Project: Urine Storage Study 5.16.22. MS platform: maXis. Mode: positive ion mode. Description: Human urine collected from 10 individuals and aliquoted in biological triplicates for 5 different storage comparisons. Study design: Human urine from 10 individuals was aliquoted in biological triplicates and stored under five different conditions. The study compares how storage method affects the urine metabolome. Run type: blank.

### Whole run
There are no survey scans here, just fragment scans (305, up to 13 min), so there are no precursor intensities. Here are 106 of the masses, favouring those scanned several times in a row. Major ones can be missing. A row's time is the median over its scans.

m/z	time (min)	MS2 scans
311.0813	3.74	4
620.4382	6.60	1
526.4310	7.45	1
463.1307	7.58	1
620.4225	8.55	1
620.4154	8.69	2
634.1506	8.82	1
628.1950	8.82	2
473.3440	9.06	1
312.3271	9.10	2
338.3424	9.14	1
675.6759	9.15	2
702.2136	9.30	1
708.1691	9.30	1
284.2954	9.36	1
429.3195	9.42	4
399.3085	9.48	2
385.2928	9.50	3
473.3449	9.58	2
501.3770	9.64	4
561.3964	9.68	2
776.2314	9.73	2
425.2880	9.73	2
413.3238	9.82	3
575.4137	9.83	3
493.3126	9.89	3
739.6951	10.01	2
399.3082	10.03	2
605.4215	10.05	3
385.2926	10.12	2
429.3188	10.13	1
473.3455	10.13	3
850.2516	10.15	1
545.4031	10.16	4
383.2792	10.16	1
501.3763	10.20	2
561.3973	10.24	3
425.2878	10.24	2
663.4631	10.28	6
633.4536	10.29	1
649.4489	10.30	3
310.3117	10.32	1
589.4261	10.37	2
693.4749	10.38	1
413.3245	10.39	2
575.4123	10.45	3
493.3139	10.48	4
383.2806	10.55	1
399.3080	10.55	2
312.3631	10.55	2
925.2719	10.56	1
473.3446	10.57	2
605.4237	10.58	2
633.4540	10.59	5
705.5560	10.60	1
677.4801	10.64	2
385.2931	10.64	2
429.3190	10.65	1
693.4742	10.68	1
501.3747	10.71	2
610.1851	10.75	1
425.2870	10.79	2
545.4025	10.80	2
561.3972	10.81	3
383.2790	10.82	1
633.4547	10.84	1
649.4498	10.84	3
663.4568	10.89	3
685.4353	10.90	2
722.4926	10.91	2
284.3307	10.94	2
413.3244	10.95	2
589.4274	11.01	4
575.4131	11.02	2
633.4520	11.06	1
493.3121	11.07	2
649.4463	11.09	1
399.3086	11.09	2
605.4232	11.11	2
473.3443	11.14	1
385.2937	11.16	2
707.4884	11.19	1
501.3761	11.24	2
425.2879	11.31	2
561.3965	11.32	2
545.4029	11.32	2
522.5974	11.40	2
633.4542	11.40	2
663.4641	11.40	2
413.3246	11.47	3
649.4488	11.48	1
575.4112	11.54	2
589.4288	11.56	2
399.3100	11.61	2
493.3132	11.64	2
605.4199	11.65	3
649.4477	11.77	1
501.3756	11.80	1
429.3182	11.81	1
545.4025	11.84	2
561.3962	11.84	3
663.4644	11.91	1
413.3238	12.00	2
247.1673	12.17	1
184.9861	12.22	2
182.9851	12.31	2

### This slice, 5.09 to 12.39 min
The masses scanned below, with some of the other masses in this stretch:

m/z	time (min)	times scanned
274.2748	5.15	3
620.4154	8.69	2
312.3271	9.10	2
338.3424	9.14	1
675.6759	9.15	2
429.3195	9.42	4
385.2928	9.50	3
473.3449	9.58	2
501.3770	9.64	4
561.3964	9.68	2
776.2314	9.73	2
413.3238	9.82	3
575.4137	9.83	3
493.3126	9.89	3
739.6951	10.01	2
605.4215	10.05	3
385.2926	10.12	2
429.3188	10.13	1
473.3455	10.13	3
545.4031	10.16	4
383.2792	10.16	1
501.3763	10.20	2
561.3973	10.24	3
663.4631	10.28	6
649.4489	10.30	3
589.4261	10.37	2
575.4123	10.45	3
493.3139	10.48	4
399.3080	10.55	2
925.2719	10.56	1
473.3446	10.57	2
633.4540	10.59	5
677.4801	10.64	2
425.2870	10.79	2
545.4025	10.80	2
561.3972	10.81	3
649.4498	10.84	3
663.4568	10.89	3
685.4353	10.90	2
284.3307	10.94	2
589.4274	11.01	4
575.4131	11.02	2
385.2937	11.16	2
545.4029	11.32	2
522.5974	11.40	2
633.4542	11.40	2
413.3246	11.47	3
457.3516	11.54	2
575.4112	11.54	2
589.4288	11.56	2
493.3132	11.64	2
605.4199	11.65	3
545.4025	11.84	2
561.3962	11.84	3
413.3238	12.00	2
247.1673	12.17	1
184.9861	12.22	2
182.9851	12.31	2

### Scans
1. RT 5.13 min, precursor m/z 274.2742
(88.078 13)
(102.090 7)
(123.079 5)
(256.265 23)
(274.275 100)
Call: C16H36NO2+; most likely C16H35NO2 as [M+H]+. No structure assigned.
Ranked candidates for C16H35NO2 [M+H]+: Lauryldiethanolamine, CCCCCCCCCCCCN(CCO)CCO: 0.38; something else: 0.62

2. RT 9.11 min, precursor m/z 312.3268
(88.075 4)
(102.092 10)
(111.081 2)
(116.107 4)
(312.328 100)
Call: Assigned ions: 116.107 C6H14NO+, 102.092 C5H12NO+, 88.075 C4H10NO+. C20H42NO+; most likely C20H41NO as [M+H]+. No structure assigned. Class: Fatty Acyls.

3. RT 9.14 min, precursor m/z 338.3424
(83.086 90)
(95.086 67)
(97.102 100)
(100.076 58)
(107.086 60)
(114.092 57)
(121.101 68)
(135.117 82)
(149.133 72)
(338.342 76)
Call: Fragments: 135.117 C10H15+, 97.102 C7H13+, 83.086 C6H11+. FA 22:1 amide, C22H43NO, [M+H]+ (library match).

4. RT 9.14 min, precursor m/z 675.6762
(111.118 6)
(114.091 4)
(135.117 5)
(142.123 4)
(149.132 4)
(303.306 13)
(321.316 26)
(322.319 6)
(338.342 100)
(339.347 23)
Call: Comes out with scan 3, and together they fit one molecule, C22H43NO, as [M+H]+ there and [2M+H]+ here. The ion is then C44H87N2O2+.

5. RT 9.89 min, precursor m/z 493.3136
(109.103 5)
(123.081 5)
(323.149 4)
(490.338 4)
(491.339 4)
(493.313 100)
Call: Ion formula probably C26H46NaO7+. This ion alone may not settle the call.

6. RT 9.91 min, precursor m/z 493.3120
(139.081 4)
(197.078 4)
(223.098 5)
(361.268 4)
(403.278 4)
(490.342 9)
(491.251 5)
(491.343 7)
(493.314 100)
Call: Precursor loses C5H8O4 to 361.268. Ion formula probably C26H46NaO7+. This ion alone may not settle the call.

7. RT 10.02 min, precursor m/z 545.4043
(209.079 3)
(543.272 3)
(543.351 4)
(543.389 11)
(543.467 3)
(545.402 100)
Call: Ion formula probably C30H57O8+.

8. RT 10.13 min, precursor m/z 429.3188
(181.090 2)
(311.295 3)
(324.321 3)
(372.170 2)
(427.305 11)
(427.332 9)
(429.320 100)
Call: Ion formula probably C24H45O6+. This scan alone may not settle the call.

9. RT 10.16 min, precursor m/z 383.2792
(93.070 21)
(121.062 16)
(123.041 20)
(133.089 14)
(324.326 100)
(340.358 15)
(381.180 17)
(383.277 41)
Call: Ion formula probably C22H39O5+. This ion alone may not settle the call. Some main peaks are unassigned, so the spectrum may be mixed.

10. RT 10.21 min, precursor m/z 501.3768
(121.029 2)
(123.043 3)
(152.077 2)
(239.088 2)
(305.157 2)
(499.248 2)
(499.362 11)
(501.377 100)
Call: Tentative formulas, best first: C32H53O2S+ 0.25.

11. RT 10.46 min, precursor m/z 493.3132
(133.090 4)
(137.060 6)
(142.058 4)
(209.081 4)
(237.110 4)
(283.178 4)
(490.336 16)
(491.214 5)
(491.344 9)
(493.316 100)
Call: Ion formula probably C26H46NaO7+. This ion alone may not settle the call.

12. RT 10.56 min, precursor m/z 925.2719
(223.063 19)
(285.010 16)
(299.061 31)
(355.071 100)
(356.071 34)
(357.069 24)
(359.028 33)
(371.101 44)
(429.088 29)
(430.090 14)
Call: Likely siloxane background ion.

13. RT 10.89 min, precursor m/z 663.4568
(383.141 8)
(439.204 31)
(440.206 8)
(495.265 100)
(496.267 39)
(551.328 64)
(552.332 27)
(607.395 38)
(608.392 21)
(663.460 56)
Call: The precursor loses C4H8 (butene) to 607.395. [M+H]+ of Tris(2,4-di-tert-butylphenyl)phosphate (C42H63O4P); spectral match. CC(C)(C)c1ccc(OP(=O)(Oc2ccc(C(C)(C)C)cc2C(C)(C)C)Oc2ccc(C(C)(C)C)cc2C(C)(C)C)c(C(C)(C)C)c1

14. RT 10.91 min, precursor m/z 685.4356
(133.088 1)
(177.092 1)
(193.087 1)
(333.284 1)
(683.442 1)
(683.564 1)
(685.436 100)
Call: Elutes with scan 13, and the two masses fit one molecule, C42H63O4P, as [M+H]+ there and [M+Na]+ here. The ion is then C42H63NaO4P+.

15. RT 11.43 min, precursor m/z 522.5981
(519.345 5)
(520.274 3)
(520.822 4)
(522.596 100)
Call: Ion formula probably C36H76N+.

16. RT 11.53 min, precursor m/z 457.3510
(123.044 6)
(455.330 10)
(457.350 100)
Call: Ion formula probably C26H49O6+. This scan alone may not settle the call.

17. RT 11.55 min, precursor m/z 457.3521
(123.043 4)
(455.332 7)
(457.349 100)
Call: Ion formula probably C26H49O6+. This scan alone may not settle the call.

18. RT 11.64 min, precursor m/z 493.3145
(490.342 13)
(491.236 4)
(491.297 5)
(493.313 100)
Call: Ion formula probably C26H46NaO7+. This scan alone may not settle the call.

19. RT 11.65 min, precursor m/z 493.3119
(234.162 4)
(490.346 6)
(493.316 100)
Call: Ion formula probably C26H46NaO7+. This scan alone may not settle the call.

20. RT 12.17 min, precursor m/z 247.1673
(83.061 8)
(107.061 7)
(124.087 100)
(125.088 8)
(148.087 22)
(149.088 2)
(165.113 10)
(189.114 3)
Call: Assigned ions: 148.087 C8H10N3+, 124.087 C6H10N3+. Ion formula probably C12H19N6+.

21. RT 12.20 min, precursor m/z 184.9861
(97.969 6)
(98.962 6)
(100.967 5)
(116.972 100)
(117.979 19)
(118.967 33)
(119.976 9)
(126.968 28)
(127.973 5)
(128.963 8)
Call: Likely inorganic or metal-containing ion.

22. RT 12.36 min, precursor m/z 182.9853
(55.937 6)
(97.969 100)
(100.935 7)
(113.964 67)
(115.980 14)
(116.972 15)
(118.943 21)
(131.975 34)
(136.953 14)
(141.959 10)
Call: Likely inorganic or metal-containing ion.

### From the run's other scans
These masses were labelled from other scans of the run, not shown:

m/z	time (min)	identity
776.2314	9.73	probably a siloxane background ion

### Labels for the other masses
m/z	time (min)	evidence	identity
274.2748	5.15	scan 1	probably C16H35NO2 [M+H]+
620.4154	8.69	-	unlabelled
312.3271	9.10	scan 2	probably C20H41NO [M+H]+
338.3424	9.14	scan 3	putatively FA 22:1 amide, C22H43NO [M+H]+, usually a lab contaminant
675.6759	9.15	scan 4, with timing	probably [2M+H]+ of the molecule that gives 338.3424 (putatively FA 22:1 amide), usually a lab contaminant
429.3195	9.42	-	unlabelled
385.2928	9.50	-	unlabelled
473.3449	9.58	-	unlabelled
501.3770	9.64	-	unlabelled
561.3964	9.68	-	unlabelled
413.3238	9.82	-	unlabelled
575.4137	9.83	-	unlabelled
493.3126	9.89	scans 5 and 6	tentatively C26H46NaO7+
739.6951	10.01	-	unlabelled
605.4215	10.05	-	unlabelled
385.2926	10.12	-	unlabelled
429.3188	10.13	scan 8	tentatively C24H45O6+
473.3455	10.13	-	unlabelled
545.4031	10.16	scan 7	tentatively C30H57O8+, in a PEG-type series, so probably a contaminant
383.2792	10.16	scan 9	tentatively C22H39O5+ (the spectrum may be mixed)
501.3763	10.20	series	probably a PEG-type polymer or detergent, one of a series 44.026 Da apart in neutral mass
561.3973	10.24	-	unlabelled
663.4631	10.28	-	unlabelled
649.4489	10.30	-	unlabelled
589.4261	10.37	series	probably a PEG-type polymer or detergent, one of a series 44.026 Da apart in neutral mass
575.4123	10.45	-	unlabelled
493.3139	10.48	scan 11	tentatively C26H46NaO7+
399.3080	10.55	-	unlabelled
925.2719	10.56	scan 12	probably a siloxane background ion
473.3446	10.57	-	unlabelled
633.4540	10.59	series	probably a PEG-type polymer or detergent, one of a series 44.026 Da apart in neutral mass
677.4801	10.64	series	probably a PEG-type polymer or detergent, one of a series 44.026 Da apart in neutral mass
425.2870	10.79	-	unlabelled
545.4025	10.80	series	probably a PEG-type polymer or detergent, one of a series 44.026 Da apart in neutral mass
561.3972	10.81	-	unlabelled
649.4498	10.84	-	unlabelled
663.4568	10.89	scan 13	putatively Tris(2,4-di-tert-butylphenyl)phosphate, C42H63O4P [M+H]+, usually a lab contaminant
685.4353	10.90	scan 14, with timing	probably [M+Na]+ of the molecule that gives 663.4568 (putatively Tris(2,4-di-tert-butylphenyl)phosphate), usually a lab contaminant
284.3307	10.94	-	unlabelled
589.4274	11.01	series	probably a PEG-type polymer or detergent, one of a series 44.026 Da apart in neutral mass
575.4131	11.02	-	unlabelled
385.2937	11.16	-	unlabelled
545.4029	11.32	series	probably a PEG-type polymer or detergent, one of a series 44.026 Da apart in neutral mass
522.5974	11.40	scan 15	tentatively C36H76N+
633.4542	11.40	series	probably a PEG-type polymer or detergent, one of a series 44.026 Da apart in neutral mass
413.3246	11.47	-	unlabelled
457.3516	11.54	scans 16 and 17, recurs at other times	tentatively C26H49O6+ (perhaps background, or a peak's tail)
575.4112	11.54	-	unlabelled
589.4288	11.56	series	probably a PEG-type polymer or detergent, one of a series 44.026 Da apart in neutral mass
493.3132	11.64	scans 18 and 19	tentatively C26H46NaO7+
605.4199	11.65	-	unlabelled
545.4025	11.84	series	probably a PEG-type polymer or detergent, one of a series 44.026 Da apart in neutral mass
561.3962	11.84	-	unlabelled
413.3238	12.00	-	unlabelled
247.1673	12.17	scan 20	tentatively C12H19N6+
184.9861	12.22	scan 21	probably an inorganic or metal-containing ion
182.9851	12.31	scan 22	probably an inorganic or metal-containing ion

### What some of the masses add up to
- At 9.14 min, 2 masses probably come from one molecule, putatively FA 22:1 amide (C22H43NO), usually a lab contaminant: 338.3424 [M+H]+ and 675.6759 [2M+H]+.
- At 10.89 min, 2 masses probably come from one molecule, putatively Tris(2,4-di-tert-butylphenyl)phosphate (C42H63O4P), usually a lab contaminant: 663.4568 [M+H]+ and 685.4353 [M+Na]+.